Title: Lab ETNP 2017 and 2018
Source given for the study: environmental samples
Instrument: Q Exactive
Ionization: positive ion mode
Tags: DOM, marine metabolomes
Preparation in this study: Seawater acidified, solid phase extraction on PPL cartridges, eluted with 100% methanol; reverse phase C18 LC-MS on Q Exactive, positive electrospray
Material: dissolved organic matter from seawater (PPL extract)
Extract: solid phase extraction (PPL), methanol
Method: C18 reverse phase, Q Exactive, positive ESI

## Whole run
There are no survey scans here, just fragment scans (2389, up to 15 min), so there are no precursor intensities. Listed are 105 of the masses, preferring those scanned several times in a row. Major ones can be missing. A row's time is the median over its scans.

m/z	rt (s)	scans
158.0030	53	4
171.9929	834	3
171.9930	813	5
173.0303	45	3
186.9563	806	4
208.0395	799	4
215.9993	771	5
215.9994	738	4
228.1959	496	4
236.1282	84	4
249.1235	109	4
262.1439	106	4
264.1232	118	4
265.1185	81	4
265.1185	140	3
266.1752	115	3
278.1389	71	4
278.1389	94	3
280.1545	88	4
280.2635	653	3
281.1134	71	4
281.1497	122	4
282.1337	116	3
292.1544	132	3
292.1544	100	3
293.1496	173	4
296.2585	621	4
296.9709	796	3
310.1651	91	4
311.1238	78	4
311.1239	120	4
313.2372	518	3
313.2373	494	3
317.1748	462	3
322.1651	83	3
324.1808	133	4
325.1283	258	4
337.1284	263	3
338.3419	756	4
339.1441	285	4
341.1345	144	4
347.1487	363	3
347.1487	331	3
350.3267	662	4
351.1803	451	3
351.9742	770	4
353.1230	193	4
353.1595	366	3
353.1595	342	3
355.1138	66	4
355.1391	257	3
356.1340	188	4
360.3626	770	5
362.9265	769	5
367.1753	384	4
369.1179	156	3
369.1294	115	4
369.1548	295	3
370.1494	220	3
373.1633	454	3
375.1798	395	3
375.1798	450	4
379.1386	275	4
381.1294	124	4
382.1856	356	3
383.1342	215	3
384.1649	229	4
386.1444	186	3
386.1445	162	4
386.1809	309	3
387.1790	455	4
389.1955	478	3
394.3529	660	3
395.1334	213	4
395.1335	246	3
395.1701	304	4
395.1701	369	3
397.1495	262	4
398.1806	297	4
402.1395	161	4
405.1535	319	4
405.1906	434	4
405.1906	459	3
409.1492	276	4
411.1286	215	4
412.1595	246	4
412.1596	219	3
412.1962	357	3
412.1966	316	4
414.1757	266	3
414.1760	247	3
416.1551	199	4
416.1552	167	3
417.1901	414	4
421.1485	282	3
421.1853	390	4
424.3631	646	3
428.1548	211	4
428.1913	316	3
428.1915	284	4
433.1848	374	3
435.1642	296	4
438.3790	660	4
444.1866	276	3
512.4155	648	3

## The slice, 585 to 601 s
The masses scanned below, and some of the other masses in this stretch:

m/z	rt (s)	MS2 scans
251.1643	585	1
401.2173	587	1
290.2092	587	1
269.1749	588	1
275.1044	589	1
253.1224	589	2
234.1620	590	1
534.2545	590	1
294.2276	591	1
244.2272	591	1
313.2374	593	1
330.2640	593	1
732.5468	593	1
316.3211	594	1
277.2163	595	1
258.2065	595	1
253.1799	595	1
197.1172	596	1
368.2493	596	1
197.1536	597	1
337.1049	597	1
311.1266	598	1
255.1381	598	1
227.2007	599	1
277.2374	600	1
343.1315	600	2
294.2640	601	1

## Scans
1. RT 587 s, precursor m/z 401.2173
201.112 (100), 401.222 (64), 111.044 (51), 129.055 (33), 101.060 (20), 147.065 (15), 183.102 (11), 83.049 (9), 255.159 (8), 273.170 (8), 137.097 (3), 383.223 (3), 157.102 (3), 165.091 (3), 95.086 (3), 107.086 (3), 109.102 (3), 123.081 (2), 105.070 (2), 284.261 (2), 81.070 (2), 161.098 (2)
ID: The ion at 201.112 would be the monomer if this is a proton-bound dimer. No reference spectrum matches. Formula candidates: C20H33O8+, score 0.82. Top candidate: [M+H]+ of C20H32O8. Under C20H33O8+: assigned ions: 273.170 C14H25O5+, 255.159 C14H23O4+, 201.112 C10H17O4+, 183.102 C10H15O3+, 147.065 C6H11O4+, 129.055 C6H9O3+, 111.044 C6H7O2+, 101.060 C5H9O2+, 83.049 C5H7O+.

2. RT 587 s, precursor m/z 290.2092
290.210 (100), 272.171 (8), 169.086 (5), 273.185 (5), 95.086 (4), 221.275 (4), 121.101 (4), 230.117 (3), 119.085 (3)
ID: Best ion formula, uncertain: C16H29NNaO2+. This ion alone may not settle the call.

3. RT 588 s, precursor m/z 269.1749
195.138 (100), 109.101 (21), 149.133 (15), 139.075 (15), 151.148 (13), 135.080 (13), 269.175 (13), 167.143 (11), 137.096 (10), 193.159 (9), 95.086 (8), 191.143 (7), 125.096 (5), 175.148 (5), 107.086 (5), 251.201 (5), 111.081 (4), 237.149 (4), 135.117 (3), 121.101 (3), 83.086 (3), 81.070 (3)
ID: Ion C15H25O4+, likely [M+H]+ of C15H24O4; structure open. Estimated probability 0.91.
Peak assignments: 269.175 C15H25O4+ precursor; 195.138 C12H19O2+ loss of C3H6O2; 193.159 C13H21O+ loss of C2H4O3; 191.143 C13H19O+ loss of C2H6O3; 175.148 C13H19+ loss of C2H6O4; 167.143 C11H19O+; 151.148 C11H19+; 149.133 C11H17+; 139.075 C8H11O2+; 137.096 C9H13O+; 135.080 C9H11O+; 125.096 C8H13O+; 111.081 C7H11O+; 109.101 C8H13+; 107.086 C8H11+; 95.086 C7H11+

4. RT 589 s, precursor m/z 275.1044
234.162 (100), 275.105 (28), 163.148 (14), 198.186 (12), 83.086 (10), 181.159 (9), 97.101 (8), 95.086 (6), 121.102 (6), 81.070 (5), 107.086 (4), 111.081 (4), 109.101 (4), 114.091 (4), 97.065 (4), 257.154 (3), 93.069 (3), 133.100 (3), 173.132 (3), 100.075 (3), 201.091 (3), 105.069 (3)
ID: Composition C17H16NaO2+; not identified further. This ion alone may not settle the call. Much of the strong signal is not assigned to this ion.

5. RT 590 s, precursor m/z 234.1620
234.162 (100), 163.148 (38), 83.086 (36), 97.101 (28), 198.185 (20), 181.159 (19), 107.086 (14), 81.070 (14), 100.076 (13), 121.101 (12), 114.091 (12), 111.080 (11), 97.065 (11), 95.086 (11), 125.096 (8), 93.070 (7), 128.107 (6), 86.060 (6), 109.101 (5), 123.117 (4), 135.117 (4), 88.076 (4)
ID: Best ion formula, uncertain: C12H25ClNO+. Estimated probability 0.79.
Peak assignments: 234.162 C12H25ClNO+ precursor; 198.185 C12H24NO+ loss of HCl; 128.107 C7H14NO+; 125.096 C8H13O+; 123.117 C9H15+; 121.101 C9H13+; 114.091 C6H12NO+; 111.080 C7H11O+; 109.101 C8H13+; 107.086 C8H11+; 100.076 C5H10NO+; 97.101 C7H13+; 97.065 C6H9O+; 95.086 C7H11+; 93.070 C7H9+; 88.076 C4H10NO+; 86.060 C4H8NO+; 83.086 C6H11+; 81.070 C6H9+

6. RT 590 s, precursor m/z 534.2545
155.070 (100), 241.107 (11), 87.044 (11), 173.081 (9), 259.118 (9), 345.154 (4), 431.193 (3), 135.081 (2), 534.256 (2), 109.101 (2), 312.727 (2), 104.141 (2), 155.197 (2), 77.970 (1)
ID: Tentatively CC1CC(=O)OC(C)CC(=O)OC(C)CC(=O)OC(C)CC(=O)OC(C)CC(=O)OC(C)CC(=O)O1 (C24H36O12, [M+NH4]+). Estimated probability 0.61.
Ranked candidates for C24H36O12 [M+NH4]+: CC1CC(=O)OC(C)CC(=O)OC(C)CC(=O)OC(C)CC(=O)OC(C)CC(=O)OC(C)CC(=O)O1 0.61; CCC1OC(=O)C(CC)OC(=O)C(CC)OC(=O)C(CC)OC(=O)C(CC)OC(=O)C(CC)OC1=O 0.09; not listed 0.30
Peak assignments: 534.256 C24H40NO12+ precursor; 259.118 C12H19O6+; 241.107 C12H17O5+; 173.081 C8H13O4+; 155.070 C8H11O3+; 87.044 C4H7O2+

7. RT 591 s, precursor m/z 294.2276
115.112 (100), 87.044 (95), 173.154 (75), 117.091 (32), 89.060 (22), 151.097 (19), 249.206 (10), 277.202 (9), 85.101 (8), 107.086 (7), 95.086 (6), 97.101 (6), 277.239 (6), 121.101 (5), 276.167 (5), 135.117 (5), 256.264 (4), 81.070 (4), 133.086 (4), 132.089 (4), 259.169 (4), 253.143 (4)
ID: Ion C14H32NO5+, likely [M+NH4]+ of C14H28O5; structure open. Estimated probability 0.97.
Peak assignments: 277.202 C14H29O5+ loss of NH3; 249.206 C13H29O4+ loss of CH3NO; 173.154 C10H21O2+; 151.097 C6H15O4+; 135.117 C10H15+; 133.086 C6H13O3+; 121.101 C9H13+; 117.091 C6H13O2+; 115.112 C7H15O+; 107.086 C8H11+; 97.101 C7H13+; 95.086 C7H11+; 89.060 C4H9O2+; 87.044 C4H7O2+; 85.101 C6H13+; 81.070 C6H9+

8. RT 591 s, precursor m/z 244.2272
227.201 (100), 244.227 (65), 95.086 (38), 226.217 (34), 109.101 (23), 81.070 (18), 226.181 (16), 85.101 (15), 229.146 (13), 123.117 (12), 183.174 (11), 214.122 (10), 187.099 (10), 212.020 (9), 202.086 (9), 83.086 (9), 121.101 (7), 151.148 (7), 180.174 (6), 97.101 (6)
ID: Tentatively N-lauroylethanolamine, CCCCCCCCCCCC(=O)NCCO or a related isomer (C14H29NO2, [M+H]+). Estimated probability 0.70. Class: Organonitrogen compounds.
Peak assignments: 244.227 C14H30NO2+ precursor; 227.201 C14H27O2+ loss of NH3; 226.217 C14H28NO+ loss of H2O; 183.174 C12H23O+ loss of C2H7NO; 151.148 C11H19+; 123.117 C9H15+; 121.101 C9H13+; 109.101 C8H13+; 97.101 C7H13+; 95.086 C7H11+; 85.101 C6H13+; 83.086 C6H11+; 81.070 C6H9+

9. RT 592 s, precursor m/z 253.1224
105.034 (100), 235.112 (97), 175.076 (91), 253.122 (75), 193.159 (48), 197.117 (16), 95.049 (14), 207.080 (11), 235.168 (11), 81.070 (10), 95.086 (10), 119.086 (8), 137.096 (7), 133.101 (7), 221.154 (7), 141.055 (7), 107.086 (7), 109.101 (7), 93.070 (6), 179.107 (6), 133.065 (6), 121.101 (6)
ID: Ion C17H17O2+, likely [M+H]+ of C17H16O2; structure open. A better scan would help confirm this. Estimated probability 0.79.
Peak assignments: 253.122 C17H17O2+ precursor; 235.112 C17H15O+ loss of H2O; 207.080 C15H11O+ loss of C2H6O; 175.076 C11H11O2+ loss of C6H6; 137.096 C9H13O+; 133.101 C10H13+; 133.065 C9H9O+; 121.101 C9H13+; 119.086 C9H11+; 107.086 C8H11+; 105.034 C7H5O+; 95.086 C7H11+; 95.049 C6H7O+; 93.070 C7H9+; 81.070 C6H9+

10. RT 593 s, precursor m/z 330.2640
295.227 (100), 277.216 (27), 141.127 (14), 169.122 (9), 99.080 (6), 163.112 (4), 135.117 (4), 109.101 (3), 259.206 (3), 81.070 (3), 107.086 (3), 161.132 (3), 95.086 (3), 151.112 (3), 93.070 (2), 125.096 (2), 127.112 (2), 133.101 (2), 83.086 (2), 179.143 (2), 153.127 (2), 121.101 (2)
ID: Composition C18H36NO4+; not identified further. Estimated probability 1.00.
Peak assignments: 295.227 C18H31O3+ loss of H2O + NH3; 277.216 C18H29O2+ loss of 2 H2O + NH3; 169.122 C10H17O2+; 163.112 C11H15O+; 141.127 C9H17O+; 99.080 C6H11O+

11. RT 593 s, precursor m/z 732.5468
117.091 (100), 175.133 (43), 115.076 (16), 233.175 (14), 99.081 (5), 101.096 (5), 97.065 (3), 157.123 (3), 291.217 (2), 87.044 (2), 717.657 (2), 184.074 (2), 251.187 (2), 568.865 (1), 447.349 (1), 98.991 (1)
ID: [M+NH4]+ of C36H74O13, probably PPG (12), CC(O)COC(C)COC(C)COC(C)COC(C)COC(C)COC(C)COC(C)COC(C)COC(C)COC(C)COC(C)CO. Estimated probability 0.89. Class: Organooxygen compounds.
Ranked candidates for C36H74O13 [M+NH4]+: PPG (12), CC(O)COC(C)COC(C)COC(C)COC(C)COC(C)COC(C)COC(C)COC(C)COC(C)COC(C)COC(C)CO 0.89; not listed 0.11
Peak assignments: 233.175 C12H25O4+; 175.133 C9H19O3+; 117.091 C6H13O2+; 115.076 C6H11O2+; 101.096 C6H13O+; 99.081 C6H11O+

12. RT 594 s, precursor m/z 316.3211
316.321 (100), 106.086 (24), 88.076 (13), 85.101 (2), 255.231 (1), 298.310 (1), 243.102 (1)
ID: Composition C19H42NO2+; not identified further. Estimated probability 1.00.
Peak assignments: 316.321 C19H42NO2+ precursor; 298.310 C19H40NO+ loss of H2O; 85.101 C6H13+

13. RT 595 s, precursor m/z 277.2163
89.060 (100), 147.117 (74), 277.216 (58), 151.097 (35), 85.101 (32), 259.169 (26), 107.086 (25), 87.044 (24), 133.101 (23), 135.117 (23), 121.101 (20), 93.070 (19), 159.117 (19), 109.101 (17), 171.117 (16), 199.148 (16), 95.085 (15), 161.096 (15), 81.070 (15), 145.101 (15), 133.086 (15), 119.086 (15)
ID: Tentatively the lipid FA 18:4 (C18H28O2, [M+H]+). Estimated probability 0.53.
Peak assignments: 277.216 C18H29O2+ precursor; 199.148 C15H19+; 161.096 C11H13O+; 159.117 C12H15+; 147.117 C11H15+; 145.101 C11H13+; 135.117 C10H15+; 133.101 C10H13+; 121.101 C9H13+; 119.086 C9H11+; 109.101 C8H13+; 107.086 C8H11+; 95.085 C7H11+; 93.070 C7H9+; 87.044 C4H7O2+; 85.101 C6H13+; 81.070 C6H9+

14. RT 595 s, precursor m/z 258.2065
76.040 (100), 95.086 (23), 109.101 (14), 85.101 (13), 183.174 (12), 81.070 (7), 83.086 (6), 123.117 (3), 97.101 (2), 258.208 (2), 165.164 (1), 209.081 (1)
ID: Level 3: C14H27NO3 | [M+H]+ | N-Lauroylglycine or isomer | CCCCCCCCCCCC(=O)NCC(=O)O Branching and double-bond position are not determined by this spectrum. Belongs to Organic acids and derivatives / Carboxylic acids and derivatives.
Peak assignments: 258.208 C14H28NO3+ precursor; 183.174 C12H23O+ loss of C2H5NO2; 123.117 C9H15+; 109.101 C8H13+; 95.086 C7H11+; 85.101 C6H13+; 83.086 C6H11+; 81.070 C6H9+; 76.040 C2H6NO2+

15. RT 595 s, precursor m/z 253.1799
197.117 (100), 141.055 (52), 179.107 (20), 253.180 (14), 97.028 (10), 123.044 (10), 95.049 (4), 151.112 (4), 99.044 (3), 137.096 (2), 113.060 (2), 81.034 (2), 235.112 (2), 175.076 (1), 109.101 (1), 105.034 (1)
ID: Ion C15H25O3+, likely [M+H]+ of C15H24O3; structure open. Estimated probability 0.94.
Ranked candidates for C15H24O3 [M+H]+: 5,7-ditert-butyl-8-oxabicyclo[3.2.1]octane-3,6-dione, CC(C)(C)C1C(=O)C2(C(C)(C)C)CC(=O)CC1O2 0.09; CC(C)(C)CC(=O)C=CC=CC(=O)OC(C)(C)C (in silico) 0.04; not listed 0.87
Peak assignments: 253.180 C15H25O3+ precursor; 197.117 C11H17O3+ loss of C4H8; 179.107 C11H15O2+ loss of C4H10O; 141.055 C7H9O3+; 123.044 C7H7O2+; 97.028 C5H5O2+; 95.049 C6H7O+

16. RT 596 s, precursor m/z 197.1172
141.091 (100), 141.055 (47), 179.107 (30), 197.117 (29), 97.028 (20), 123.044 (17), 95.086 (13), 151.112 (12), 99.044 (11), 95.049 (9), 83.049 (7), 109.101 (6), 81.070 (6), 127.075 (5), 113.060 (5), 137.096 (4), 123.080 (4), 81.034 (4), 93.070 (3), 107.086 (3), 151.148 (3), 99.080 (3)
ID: Composition C11H17O3+; not identified further. Estimated probability 1.00.
Peak assignments: 197.117 C11H17O3+ precursor; 179.107 C11H15O2+ loss of H2O; 151.112 C10H15O+ loss of CH2O2; 141.091 C8H13O2+ loss of C3H4O; 141.055 C7H9O3+ loss of C4H8; 137.096 C9H13O+ loss of C2H4O2; 127.075 C7H11O2+ loss of C4H6O; 123.080 C8H11O+ loss of C3H6O2; 123.044 C7H7O2+ loss of C4H10O; 113.060 C6H9O2+ loss of C5H8O; 109.101 C8H13+ loss of C3H4O3; 99.044 C5H7O2+ loss of C6H10O; 97.028 C5H5O2+; 95.086 C7H11+; 95.049 C6H7O+; 83.049 C5H7O+; 81.070 C6H9+; 81.034 C5H5O+

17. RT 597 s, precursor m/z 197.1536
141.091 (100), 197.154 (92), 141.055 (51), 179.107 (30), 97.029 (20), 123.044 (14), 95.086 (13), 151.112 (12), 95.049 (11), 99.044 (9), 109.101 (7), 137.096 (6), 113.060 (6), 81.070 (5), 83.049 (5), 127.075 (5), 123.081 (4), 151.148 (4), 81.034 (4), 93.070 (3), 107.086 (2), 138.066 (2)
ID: Ion C12H21O2+, likely [M+H]+ of C12H20O2; structure open. Estimated probability 0.89.
Peak assignments: 197.154 C12H21O2+ precursor; 151.112 C10H15O+ loss of C2H6O; 141.091 C8H13O2+ loss of C4H8; 137.096 C9H13O+ loss of C3H8O; 127.075 C7H11O2+ loss of C5H10; 113.060 C6H9O2+ loss of C6H12; 109.101 C8H13+ loss of C4H8O2; 99.044 C5H7O2+ loss of C7H14; 97.029 C5H5O2+; 95.086 C7H11+; 95.049 C6H7O+; 83.049 C5H7O+; 81.070 C6H9+

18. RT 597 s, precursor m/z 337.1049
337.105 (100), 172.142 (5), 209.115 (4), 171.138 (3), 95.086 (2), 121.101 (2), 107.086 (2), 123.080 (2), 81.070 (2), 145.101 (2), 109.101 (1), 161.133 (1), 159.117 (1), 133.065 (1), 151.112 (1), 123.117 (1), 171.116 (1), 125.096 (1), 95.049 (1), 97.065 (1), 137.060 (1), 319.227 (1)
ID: Best ion formula, uncertain: C18H18NaO5+. A better scan would help confirm this. Estimated probability 0.72.
Peak assignments: 337.105 C18H18NaO5+ precursor; 159.117 C12H15+; 151.112 C10H15O+; 145.101 C11H13+; 137.060 C8H9O2+; 133.065 C9H9O+; 125.096 C8H13O+; 123.080 C8H11O+; 121.101 C9H13+; 109.101 C8H13+; 107.086 C8H11+; 97.065 C6H9O+; 95.086 C7H11+; 95.049 C6H7O+; 81.070 C6H9+

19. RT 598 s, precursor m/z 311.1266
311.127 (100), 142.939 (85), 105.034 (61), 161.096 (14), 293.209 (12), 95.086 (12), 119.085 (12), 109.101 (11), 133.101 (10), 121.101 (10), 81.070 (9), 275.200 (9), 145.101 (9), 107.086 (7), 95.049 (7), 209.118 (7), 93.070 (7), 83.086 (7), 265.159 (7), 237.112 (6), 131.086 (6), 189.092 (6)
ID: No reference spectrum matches. No formula scored well. By mass alone: 145.101 C11H13+, 133.101 C10H13+, 131.086 C10H11+, 121.101 C9H13+, 119.085 C9H11+, 109.101 C8H13+, 107.086 C8H11+, 95.086 C7H11+, 95.049 C6H7O+, 93.070 C7H9+, 83.086 C6H11+, 81.070 C6H9+.

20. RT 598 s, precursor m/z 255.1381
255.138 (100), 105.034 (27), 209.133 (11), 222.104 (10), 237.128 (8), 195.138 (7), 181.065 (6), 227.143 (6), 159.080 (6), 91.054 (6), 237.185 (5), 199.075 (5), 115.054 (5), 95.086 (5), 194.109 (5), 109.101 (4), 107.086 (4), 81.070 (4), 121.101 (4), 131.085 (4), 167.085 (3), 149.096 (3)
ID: Composition C17H19O2+; not identified further. Estimated probability 1.00.
Peak assignments: 255.138 C17H19O2+ precursor; 237.128 C17H17O+ loss of H2O; 227.143 C16H19O+ loss of CO; 222.104 C16H14O+•; 209.133 C16H17+ loss of CH2O2; 199.075 C13H11O2+ loss of C4H8; 194.109 C15H14+•; 181.065 C13H9O+ loss of C4H10O; 167.085 C13H11+ loss of C4H8O2; 159.080 C11H11O+ loss of C6H8O; 149.096 C10H13O+; 131.085 C10H11+; 121.101 C9H13+; 115.054 C9H7+; 109.101 C8H13+; 107.086 C8H11+; 105.034 C7H5O+; 95.086 C7H11+; 91.054 C7H7+; 81.070 C6H9+

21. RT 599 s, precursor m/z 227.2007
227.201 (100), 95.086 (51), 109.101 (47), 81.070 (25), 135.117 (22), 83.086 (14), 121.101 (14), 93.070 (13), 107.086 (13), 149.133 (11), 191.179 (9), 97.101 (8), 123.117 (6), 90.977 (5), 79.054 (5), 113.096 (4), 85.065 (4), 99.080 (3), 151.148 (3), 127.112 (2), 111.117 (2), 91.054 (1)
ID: Ion C14H27O2+, likely [M+H]+ of C14H26O2; structure open. Estimated probability 0.93.
Peak assignments: 227.201 C14H27O2+ precursor; 191.179 C14H23+ loss of 2 H2O; 151.148 C11H19+ loss of C3H8O2; 149.133 C11H17+; 127.112 C8H15O+; 123.117 C9H15+; 121.101 C9H13+; 113.096 C7H13O+; 109.101 C8H13+; 107.086 C8H11+; 99.080 C6H11O+; 97.101 C7H13+; 95.086 C7H11+; 93.070 C7H9+; 85.065 C5H9O+; 83.086 C6H11+; 81.070 C6H9+; 79.054 C6H7+

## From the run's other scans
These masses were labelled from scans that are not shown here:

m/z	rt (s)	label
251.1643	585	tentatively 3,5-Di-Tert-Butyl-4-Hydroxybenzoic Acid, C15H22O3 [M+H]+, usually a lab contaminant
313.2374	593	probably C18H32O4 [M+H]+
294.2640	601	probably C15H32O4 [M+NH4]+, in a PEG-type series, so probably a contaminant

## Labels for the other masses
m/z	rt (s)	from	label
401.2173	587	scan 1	not assigned
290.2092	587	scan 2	tentatively C16H29NNaO2+
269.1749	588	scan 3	probably C15H24O4 [M+H]+
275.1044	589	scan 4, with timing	probably [M+Na]+ of the molecule that gives 253.1224 (C17H16O2)
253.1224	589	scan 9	probably C17H16O2 [M+H]+
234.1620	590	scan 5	tentatively C12H25ClNO+
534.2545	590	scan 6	tentatively CC1CC(=O)OC(C)CC(=O)OC(C)CC(=O)OC(C)CC(=O)OC(C)CC(=O)OC(C)CC(=O)O1, C24H36O12 [M+NH4]+, usually a lab contaminant
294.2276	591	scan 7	probably C14H28O5 [M+NH4]+
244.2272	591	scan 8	tentatively N-lauroylethanolamine or an isomer, C14H29NO2 [M+H]+
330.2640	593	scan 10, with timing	probably [M+NH4]+ of the molecule that gives 313.2374 (C18H32O4)
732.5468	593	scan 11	likely PPG (12), C36H74O13 [M+NH4]+, usually a lab contaminant
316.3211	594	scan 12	C19H42NO2+
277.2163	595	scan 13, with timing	tentatively FA 18:4, C18H28O2 [M+H]+, though it may just be [M+H-2H2O]+ of the molecule that gives 313.2374 (C18H32O4)
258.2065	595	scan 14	tentatively N-Lauroylglycine or an isomer, C14H27NO3 [M+H]+
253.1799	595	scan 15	probably C15H24O3 [M+H]+
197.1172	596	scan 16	C11H17O3+
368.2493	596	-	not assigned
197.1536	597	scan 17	probably C12H20O2 [M+H]+
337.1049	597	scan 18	tentatively C18H18NaO5+
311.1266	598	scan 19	not assigned
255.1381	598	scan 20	C17H19O2+
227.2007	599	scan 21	probably C14H26O2 [M+H]+
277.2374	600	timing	probably [M+H]+ of the molecule that gives 294.2640 (C15H32O4), in a PEG-type series, so probably a contaminant
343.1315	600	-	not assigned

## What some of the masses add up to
- At 589 s, 2 masses probably come from one molecule, C17H16O2: 253.1224 [M+H]+ and 275.1044 [M+Na]+.
- At 593 s, 2 masses probably come from one molecule, C18H32O4: 313.2374 [M+H]+ and 330.2640 [M+NH4]+.
- At 601 s, 2 masses probably come from one molecule, C15H32O4, in a PEG-type series, so probably a contaminant: 294.2640 [M+NH4]+ and 277.2374 [M+H]+.